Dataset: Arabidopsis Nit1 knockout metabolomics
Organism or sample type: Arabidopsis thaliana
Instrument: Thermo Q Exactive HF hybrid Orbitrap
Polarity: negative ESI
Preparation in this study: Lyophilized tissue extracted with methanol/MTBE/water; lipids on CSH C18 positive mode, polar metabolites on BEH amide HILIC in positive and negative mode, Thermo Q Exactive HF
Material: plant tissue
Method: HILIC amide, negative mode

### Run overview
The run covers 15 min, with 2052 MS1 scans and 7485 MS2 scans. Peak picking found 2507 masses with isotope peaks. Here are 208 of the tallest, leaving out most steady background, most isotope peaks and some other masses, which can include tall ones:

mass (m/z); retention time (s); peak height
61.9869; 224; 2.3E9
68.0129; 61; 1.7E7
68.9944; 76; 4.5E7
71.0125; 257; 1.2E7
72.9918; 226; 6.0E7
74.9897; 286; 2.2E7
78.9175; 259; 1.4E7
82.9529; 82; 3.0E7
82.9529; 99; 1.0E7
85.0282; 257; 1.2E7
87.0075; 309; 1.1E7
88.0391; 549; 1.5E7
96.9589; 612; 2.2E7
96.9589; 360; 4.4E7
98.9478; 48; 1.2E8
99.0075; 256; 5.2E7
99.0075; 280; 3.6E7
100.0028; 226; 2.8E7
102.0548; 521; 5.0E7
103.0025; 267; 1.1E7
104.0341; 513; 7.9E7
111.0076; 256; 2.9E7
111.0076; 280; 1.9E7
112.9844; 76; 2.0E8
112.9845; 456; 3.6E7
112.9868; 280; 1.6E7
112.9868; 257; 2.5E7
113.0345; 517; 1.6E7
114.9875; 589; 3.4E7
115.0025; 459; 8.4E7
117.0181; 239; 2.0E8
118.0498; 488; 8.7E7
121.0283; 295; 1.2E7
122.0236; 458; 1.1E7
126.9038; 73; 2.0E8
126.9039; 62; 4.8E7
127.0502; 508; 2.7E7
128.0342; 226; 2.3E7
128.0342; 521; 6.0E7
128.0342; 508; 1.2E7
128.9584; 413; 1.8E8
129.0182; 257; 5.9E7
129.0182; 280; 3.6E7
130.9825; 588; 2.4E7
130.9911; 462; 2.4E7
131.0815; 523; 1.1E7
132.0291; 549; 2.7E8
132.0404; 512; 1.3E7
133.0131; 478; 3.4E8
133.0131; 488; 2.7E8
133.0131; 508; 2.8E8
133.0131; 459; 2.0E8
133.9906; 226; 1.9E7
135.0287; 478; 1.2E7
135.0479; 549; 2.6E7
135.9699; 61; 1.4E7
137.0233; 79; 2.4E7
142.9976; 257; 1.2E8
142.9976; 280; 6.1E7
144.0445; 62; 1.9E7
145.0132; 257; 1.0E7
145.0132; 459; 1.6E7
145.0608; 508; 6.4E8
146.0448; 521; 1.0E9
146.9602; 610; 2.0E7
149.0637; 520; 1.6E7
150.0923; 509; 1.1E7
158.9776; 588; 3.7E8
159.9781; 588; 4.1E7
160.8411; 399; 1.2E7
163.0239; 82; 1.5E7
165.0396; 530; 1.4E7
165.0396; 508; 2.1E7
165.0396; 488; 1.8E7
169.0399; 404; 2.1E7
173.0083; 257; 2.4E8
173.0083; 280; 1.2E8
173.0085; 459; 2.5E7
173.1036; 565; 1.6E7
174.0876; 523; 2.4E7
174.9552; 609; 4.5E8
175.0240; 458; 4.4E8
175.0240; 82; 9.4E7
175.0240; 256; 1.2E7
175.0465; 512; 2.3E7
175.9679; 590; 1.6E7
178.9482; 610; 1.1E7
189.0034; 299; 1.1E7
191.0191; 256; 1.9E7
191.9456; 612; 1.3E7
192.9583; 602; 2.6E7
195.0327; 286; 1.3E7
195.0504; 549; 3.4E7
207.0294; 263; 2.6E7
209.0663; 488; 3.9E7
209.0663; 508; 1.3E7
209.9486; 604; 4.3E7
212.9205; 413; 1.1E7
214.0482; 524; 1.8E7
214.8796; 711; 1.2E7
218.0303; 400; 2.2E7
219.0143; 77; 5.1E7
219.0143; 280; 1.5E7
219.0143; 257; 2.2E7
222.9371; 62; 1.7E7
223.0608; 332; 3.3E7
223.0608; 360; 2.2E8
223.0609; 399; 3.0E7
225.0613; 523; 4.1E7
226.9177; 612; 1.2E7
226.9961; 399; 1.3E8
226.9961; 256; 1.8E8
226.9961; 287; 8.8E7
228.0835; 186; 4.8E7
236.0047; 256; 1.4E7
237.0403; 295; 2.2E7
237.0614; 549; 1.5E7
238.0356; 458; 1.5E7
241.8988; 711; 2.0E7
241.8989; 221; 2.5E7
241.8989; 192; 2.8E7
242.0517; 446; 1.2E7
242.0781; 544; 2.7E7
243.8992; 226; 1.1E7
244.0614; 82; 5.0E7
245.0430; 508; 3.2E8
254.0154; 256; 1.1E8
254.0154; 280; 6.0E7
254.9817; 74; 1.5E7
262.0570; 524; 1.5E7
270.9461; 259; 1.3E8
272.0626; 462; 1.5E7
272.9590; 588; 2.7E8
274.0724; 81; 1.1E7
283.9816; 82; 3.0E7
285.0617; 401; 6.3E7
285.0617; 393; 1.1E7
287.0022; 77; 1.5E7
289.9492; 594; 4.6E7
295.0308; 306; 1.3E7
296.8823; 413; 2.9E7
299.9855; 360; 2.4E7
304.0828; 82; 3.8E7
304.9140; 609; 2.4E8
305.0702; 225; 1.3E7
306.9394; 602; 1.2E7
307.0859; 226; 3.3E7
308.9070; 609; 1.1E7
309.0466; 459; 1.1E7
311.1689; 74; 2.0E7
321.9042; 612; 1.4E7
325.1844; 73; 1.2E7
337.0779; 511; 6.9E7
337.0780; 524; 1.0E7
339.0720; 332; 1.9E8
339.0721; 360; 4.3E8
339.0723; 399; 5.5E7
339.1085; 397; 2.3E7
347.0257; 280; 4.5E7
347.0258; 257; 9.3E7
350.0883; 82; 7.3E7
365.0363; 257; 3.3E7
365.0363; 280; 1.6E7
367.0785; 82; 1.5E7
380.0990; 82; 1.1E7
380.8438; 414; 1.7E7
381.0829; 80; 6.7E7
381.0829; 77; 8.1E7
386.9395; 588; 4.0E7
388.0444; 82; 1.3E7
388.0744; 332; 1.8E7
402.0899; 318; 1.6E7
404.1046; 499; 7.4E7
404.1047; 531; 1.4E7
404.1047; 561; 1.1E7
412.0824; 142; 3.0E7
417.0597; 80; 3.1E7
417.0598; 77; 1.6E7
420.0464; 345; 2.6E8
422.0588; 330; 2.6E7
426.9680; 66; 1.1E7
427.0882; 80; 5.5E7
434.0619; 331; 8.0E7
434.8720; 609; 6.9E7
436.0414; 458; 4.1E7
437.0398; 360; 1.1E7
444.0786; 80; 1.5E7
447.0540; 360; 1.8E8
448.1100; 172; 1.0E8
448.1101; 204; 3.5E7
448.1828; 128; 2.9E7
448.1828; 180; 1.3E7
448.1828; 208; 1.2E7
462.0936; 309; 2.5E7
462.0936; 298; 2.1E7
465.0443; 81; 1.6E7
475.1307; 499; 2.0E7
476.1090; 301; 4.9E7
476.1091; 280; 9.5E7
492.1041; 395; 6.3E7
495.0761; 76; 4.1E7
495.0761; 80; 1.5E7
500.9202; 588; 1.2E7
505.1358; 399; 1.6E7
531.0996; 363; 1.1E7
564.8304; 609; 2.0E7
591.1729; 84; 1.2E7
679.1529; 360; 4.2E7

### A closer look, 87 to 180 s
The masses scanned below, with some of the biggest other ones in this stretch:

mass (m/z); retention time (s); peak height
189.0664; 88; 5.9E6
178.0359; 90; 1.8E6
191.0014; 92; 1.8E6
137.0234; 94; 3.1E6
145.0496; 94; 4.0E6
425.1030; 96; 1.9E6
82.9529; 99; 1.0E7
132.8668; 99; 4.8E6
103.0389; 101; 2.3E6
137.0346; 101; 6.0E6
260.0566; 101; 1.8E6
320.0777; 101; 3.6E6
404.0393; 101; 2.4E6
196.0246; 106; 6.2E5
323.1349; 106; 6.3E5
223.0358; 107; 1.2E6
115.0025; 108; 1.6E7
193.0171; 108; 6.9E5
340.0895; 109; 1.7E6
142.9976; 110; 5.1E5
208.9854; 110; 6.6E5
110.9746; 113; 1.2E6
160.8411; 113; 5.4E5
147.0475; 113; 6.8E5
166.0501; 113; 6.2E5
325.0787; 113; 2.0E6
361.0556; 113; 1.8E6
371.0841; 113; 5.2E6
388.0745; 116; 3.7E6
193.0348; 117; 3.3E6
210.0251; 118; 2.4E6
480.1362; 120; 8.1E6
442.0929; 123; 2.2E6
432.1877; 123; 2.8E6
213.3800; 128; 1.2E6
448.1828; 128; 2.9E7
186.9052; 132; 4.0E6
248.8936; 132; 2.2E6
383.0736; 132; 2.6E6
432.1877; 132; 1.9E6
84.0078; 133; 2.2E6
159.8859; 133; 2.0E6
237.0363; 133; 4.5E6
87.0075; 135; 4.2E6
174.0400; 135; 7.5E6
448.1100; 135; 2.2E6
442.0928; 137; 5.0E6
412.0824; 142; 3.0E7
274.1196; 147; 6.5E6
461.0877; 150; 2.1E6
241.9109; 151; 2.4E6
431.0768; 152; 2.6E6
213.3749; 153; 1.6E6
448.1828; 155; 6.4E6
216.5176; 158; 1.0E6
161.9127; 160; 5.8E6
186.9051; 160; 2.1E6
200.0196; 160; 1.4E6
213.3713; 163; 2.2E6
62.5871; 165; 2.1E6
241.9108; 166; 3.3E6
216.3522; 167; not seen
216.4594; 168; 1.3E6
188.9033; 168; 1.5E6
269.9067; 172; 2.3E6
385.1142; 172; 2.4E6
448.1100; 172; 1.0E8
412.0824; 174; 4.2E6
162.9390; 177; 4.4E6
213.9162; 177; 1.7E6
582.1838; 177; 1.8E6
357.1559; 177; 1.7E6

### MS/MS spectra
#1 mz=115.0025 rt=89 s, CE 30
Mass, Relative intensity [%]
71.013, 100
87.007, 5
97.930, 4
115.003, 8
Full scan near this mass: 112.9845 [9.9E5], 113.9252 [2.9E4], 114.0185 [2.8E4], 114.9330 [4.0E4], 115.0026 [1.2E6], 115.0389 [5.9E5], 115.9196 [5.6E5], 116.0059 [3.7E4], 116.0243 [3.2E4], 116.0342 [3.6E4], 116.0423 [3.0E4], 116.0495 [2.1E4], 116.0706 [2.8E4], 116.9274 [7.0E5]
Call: Ion formula C4H3O4-; adduct and structure open.
Fragment ions: 71.013 C3H3O2- (loss of CO2) | 87.007 C3H3O3- (loss of CO) | 115.003 C4H3O4- (precursor)

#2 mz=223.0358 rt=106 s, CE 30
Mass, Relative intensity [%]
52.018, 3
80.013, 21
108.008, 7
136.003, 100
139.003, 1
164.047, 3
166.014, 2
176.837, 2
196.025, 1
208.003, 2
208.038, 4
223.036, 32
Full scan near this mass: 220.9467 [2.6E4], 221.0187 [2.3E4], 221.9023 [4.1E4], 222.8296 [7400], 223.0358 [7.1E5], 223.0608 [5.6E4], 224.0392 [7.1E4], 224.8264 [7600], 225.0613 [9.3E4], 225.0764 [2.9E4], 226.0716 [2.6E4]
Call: Best ion formula, uncertain: C9H7N2O5-.
Fragment ions: 80.013 C4H2NO- | 223.036 C9H7N2O5- (precursor)

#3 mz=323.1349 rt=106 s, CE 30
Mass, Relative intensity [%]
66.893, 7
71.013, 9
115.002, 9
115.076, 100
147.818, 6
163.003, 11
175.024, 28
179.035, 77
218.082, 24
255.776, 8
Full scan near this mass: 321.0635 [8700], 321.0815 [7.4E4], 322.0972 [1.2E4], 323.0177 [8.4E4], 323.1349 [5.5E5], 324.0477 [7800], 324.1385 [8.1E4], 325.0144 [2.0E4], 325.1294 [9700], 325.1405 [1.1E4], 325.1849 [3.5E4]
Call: Best ion formula, uncertain: C13H23O9-.
Fragment ions: 71.013 C3H3O2- | 115.002 C4H3O4- | 115.076 C6H11O2- | 175.024 C6H7O6-

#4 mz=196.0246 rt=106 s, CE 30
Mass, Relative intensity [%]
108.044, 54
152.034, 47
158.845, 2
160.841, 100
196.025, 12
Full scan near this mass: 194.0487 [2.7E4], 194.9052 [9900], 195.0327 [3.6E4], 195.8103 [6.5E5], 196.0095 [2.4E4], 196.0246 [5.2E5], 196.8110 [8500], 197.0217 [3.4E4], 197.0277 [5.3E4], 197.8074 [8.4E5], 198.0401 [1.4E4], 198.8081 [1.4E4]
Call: Likely formula C8H7NO5 ([M-H]-, ion C8H6NO5-). The spectrum may be mixed.
Possible structures for C8H7NO5 [M-H]- (probability): 0.38 Ichiba acid, Cc1ncc(C(=O)O)c(C(=O)O)c1O | 0.13 2-amino-5-hydroxybenzene-1,3-dicarboxylic acid, Nc1c(C(=O)O)cc(O)cc1C(=O)O | 0.05 5-amino-2-hydroxybenzene-1,3-dicarboxylic acid, Nc1cc(C(=O)O)c(O)c(C(=O)O)c1 | 0.03 2-amino-5-hydroxyterephthalic acid, Nc1cc(C(=O)O)c(O)cc1C(=O)O | 0.41 other
Fragment ions: 108.044 C6H6NO- (loss of C2O4) | 152.034 C7H6NO3- (loss of CO2) | 196.025 C8H6NO5- (precursor)

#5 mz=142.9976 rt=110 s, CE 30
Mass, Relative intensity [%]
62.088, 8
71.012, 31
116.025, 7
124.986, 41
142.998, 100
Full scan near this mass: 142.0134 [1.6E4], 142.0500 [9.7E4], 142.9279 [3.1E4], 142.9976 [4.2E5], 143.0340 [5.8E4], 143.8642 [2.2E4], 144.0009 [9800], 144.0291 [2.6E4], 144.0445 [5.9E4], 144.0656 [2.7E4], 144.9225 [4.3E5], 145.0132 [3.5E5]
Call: Ion formula C5H3O5-; adduct and structure open.
Fragment ions: 71.012 C3H3O2- (loss of C2O3) | 142.998 C5H3O5- (precursor)

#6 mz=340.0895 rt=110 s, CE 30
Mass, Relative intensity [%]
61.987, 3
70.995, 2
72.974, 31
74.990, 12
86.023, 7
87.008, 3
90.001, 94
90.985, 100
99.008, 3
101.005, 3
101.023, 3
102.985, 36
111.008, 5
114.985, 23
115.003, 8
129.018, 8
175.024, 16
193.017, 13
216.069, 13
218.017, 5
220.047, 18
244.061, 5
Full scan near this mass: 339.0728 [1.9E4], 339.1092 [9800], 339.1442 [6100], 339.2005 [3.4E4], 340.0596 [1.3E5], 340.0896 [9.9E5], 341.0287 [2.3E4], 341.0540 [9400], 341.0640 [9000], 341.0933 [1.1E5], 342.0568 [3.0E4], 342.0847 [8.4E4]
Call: Small ions: 115.003 C4H3O4-, 111.008 C5H3O3-, 86.023 C3H4NO2-. Ranked ion formulas (unconfirmed): C12H22NO6S2- 0.39.

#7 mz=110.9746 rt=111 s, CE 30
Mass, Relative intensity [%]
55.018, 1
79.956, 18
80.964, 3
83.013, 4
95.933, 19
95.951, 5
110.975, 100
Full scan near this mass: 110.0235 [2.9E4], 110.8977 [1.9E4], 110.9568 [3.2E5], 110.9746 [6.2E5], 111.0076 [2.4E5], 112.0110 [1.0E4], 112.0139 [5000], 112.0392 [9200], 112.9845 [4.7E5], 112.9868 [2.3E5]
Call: Likely inorganic or metal-containing ion. The spectrum may be mixed.

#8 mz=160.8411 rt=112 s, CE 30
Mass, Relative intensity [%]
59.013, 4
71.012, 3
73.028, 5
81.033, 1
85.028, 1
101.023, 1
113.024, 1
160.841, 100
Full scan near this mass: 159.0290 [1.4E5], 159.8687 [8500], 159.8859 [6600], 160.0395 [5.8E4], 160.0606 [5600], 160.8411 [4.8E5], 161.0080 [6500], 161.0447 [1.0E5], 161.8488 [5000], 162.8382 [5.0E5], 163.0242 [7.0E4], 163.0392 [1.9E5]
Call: No confident match or formula.

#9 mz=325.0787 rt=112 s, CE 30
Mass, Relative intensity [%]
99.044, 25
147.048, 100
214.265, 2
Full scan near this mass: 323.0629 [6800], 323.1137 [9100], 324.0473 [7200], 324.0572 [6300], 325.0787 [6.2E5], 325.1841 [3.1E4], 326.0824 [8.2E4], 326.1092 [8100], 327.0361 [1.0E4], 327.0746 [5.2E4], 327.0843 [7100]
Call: Likely formula C12H22O6S2 ([M-H]-, ion C12H21O6S2-). This ion alone may not settle the call.
Fragment ions: 99.044 C5H7O2- | 147.048 C6H11O2S-

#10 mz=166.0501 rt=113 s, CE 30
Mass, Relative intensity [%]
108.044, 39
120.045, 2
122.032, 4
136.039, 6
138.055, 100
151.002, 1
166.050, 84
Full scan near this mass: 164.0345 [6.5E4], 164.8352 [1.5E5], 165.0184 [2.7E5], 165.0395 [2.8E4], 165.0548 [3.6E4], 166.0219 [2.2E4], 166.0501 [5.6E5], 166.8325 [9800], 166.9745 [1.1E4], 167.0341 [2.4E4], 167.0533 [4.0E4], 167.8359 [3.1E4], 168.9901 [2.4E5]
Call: Tentatively Pyridoxal, Cc1ncc(CO)c(C=O)c1O (C8H9NO3, [M-H]-). Likely class: Pyridines and derivatives.
Possible structures for C8H9NO3 [M-H]- (probability): 0.68 Pyridoxal, Cc1ncc(CO)c(C=O)c1O | 0.07 6-methyl-1,3-dihydrofuro[3,4-c]pyridine-3,7-diol, Cc1ncc2c(c1O)COC2O | 0.04 3-hydroxy-5-(hydroxymethyl)-4-methylpyridine-2-carbaldehyde, Cc1c(CO)cnc(C=O)c1O | 0.21 other
Fragment ions: 108.044 C6H6NO- (loss of C2H2O2) | 136.039 C7H6NO2- (loss of CH2O) | 138.055 C7H8NO2- (loss of CO) | 166.050 C8H8NO3- (precursor)

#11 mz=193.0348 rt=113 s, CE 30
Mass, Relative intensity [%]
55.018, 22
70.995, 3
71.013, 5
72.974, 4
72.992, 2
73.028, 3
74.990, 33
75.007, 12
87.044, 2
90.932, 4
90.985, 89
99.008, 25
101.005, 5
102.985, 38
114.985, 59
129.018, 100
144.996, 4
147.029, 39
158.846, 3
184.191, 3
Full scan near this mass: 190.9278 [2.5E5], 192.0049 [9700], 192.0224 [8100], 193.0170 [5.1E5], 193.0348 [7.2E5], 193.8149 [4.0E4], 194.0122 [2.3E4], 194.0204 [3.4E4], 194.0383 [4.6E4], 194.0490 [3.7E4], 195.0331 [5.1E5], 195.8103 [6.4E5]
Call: Ion formula C6H9O7-; adduct and structure open. Some main peaks are unassigned, so the spectrum may be mixed.

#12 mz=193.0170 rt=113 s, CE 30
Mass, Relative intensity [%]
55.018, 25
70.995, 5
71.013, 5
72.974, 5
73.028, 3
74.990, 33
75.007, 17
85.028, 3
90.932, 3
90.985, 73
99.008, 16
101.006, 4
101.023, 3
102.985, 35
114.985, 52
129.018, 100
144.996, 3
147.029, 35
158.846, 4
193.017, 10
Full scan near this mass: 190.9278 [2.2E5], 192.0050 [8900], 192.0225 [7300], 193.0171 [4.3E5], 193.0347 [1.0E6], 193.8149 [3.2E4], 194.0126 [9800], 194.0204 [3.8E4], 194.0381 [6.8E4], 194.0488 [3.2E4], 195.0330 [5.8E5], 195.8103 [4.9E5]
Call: Best ion formula, uncertain: C6H9O5S-. The spectrum may be mixed.
Possible structures for C6H10O5S [M-H]- (probability): 0.13 3,4,5-trihydroxy-6-(hydroxymethyl)oxane-2-thione, OCC1OC(=S)C(O)C(O)C1O | 0.87 other
Fragment ions: 55.018 C3H3O- | 70.995 C3H3S- | 71.013 C3H3O2- | 72.974 C2HOS- | 74.990 C2H3OS- | 75.007 C2H3O3- | 90.985 C2H3O2S- | 99.008 C4H3O3- (loss of C2H6O2S) | 102.985 C3H3O2S- (loss of C3H6O3) | 114.985 C4H3O2S- (loss of C2H6O3) | 129.018 C5H5O4- (loss of CH4OS) | 147.029 C5H7O5- (loss of CH2S) | 193.017 C6H9O5S- (precursor)

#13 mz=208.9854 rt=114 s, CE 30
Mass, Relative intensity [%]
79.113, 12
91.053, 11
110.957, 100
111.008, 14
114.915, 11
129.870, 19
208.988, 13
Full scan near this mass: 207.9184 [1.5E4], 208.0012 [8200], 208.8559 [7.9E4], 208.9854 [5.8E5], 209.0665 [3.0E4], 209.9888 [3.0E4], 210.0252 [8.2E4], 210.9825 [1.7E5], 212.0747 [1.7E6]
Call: Ion formula C6H6ClO6-; adduct and structure open. A better scan would help confirm this.

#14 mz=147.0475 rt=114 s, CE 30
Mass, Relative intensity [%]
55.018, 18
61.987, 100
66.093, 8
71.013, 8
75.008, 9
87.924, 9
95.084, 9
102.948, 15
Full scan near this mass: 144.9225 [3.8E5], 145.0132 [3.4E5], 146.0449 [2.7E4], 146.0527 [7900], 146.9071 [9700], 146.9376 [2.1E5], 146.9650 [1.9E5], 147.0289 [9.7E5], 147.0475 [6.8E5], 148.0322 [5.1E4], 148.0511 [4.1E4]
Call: Appears at about the same time as scan 9, whose fragments include this mass, so it may be a piece broken off in the ion source. From this scan alone: Best ion formula, uncertain: C6H9O4-. The selected precursor is its M+2 isotope peak. The spectrum may be mixed.

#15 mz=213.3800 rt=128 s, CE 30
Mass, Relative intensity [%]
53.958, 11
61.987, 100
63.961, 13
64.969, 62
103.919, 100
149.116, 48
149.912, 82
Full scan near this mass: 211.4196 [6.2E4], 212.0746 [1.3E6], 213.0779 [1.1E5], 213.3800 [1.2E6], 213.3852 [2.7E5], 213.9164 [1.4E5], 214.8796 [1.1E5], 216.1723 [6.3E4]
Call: Likely inorganic or metal-containing ion.

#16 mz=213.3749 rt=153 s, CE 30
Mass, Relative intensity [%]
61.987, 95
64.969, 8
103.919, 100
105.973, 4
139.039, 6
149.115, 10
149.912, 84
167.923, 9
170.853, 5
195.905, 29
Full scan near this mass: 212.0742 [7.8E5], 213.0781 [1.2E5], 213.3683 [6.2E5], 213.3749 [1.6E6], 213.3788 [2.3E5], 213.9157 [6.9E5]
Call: Likely inorganic or metal-containing ion.

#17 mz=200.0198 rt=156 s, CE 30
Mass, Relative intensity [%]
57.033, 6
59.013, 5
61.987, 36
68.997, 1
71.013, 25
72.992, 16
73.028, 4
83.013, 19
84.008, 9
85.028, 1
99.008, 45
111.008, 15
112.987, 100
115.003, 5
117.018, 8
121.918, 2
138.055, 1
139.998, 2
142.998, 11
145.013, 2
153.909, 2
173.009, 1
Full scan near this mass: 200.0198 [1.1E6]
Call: Ranked ion formulas (unconfirmed): C7H6NO6- 0.86. Assuming C7H6NO6-: peaks explained: 142.998 C5H3O5-, 117.018 C4H5O4-, 115.003 C4H3O4-, 112.987 C4HO4-, 111.008 C5H3O3-, 99.008 C4H3O3-, 84.008 C3H2NO2-, 83.013 C4H3O2-, 72.992 C2HO3-, 71.013 C3H3O2-, 59.013 C2H3O2-.

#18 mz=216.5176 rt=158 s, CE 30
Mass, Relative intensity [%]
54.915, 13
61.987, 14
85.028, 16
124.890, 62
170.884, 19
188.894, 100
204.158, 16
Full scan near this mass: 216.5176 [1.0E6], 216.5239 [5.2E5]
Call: Likely inorganic or metal-containing ion.

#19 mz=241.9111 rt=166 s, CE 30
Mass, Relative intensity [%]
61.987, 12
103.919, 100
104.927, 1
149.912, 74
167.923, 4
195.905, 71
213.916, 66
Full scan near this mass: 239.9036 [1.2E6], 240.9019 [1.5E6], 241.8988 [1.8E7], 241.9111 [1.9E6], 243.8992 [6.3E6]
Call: Likely inorganic or metal-containing ion. The spectrum may be mixed.

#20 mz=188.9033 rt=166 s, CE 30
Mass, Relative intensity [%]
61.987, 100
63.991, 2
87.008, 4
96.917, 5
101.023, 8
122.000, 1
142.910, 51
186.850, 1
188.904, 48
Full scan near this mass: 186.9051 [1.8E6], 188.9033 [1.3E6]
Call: Likely inorganic or metal-containing ion.

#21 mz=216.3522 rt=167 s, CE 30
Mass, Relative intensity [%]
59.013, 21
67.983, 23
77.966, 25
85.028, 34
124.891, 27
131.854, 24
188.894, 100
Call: Not annotated.

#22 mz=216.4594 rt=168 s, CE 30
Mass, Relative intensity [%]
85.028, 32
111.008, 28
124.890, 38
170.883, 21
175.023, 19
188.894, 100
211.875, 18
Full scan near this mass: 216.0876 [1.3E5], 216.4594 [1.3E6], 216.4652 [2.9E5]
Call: Not annotated.

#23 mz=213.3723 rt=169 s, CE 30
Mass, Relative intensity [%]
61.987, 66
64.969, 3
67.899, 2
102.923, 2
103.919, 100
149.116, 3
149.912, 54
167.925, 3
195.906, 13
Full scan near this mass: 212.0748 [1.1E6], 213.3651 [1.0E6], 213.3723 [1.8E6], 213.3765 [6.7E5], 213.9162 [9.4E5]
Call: Likely inorganic or metal-containing ion.

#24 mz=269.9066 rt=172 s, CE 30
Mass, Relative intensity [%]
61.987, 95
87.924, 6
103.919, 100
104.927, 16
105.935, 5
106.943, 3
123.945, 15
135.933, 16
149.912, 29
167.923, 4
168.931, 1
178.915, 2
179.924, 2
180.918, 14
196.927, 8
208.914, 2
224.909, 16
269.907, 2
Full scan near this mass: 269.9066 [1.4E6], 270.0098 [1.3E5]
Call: Likely inorganic or metal-containing ion.

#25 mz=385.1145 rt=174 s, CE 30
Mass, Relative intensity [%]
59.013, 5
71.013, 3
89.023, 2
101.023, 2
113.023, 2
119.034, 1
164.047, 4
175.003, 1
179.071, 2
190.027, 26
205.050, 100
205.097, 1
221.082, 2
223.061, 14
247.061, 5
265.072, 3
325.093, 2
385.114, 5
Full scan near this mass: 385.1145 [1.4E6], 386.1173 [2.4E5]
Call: Likely formula C17H22O10 ([M-H]-, ion C17H21O10-).

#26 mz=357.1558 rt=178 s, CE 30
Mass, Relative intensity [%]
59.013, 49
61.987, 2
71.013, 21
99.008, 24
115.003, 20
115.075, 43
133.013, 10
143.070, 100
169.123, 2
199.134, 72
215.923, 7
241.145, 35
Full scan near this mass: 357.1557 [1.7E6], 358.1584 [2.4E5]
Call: Best ion formula, uncertain: C17H25O8-.
Fragment ions: 59.013 C2H3O2- | 71.013 C3H3O2- | 99.008 C4H3O3- | 115.003 C4H3O4- | 115.075 C6H11O2- | 133.013 C4H5O5- | 143.070 C7H11O3-

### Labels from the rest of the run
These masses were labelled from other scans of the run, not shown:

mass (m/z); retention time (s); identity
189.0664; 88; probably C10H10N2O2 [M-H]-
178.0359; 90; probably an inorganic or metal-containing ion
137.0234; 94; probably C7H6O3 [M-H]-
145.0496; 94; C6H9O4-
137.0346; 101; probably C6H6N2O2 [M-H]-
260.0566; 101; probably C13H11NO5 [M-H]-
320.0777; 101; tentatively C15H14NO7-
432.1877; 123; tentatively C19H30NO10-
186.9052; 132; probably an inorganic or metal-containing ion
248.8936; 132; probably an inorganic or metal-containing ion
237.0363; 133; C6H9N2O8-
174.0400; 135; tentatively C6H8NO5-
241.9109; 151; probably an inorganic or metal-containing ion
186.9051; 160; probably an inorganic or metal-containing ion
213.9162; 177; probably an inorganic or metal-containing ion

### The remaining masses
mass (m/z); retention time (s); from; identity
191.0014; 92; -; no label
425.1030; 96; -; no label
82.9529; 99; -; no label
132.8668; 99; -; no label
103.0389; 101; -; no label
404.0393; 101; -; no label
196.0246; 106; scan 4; probably C8H7NO5 [M-H]- (the spectrum may be mixed)
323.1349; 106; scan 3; tentatively C13H23O9-
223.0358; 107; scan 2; tentatively C9H7N2O5-
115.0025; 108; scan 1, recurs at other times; C4H3O4- (perhaps background, or a peak's tail)
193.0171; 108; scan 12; tentatively C6H9O5S- (the spectrum may be mixed)
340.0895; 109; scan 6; no label
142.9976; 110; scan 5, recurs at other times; C5H3O5- (perhaps background, or a peak's tail)
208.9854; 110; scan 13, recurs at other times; probably C6H6ClO6- (perhaps background, or a peak's tail)
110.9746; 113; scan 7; probably an inorganic or metal-containing ion
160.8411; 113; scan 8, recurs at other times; no label (perhaps background, or a peak's tail)
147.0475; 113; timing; probably an in-source fragment of the molecule that gives 325.0787 (C12H22O6S2)
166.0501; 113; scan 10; tentatively Pyridoxal, C8H9NO3 [M-H]-
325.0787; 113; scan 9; probably C12H22O6S2 [M-H]-
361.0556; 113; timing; probably [M+Cl]- of the molecule that gives 325.0787 (C12H22O6S2)
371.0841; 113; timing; probably [M+HCOO]- of the molecule that gives 325.0787 (C12H22O6S2)
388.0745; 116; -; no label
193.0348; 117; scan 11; probably C6H9O7- (the spectrum may be mixed)
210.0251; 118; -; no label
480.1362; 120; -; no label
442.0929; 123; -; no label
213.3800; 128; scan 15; probably an inorganic or metal-containing ion
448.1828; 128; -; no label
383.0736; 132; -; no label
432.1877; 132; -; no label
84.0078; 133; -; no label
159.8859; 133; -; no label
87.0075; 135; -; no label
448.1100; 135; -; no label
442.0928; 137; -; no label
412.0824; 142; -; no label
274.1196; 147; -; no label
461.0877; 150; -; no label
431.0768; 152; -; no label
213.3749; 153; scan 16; probably an inorganic or metal-containing ion
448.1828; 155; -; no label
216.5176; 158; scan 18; probably an inorganic or metal-containing ion
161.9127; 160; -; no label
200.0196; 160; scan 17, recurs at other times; no label (perhaps background, or a peak's tail)
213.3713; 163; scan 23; probably an inorganic or metal-containing ion
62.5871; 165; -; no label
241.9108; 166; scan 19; probably an inorganic or metal-containing ion
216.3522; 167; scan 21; no label
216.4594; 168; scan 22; no label
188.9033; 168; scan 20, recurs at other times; probably an inorganic or metal-containing ion (perhaps background, or a peak's tail)
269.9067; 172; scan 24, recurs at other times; probably an inorganic or metal-containing ion (perhaps background, or a peak's tail)
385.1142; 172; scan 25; probably C17H22O10 [M-H]-
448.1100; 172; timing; probably [M+NO3]- of the molecule that gives 385.1142 (C17H22O10)
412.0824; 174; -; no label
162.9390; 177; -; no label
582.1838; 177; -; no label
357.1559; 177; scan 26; tentatively C17H25O8-

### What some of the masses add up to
- At 113 s, 4 masses probably come from one molecule, C12H22O6S2: 325.0787 [M-H]-, 371.0841 [M+HCOO]-, 361.0556 [M+Cl]- and 147.0475 fragment.
- At 172 s, 2 masses probably come from one molecule, C17H22O10: 385.1142 [M-H]- and 448.1100 [M+NO3]-.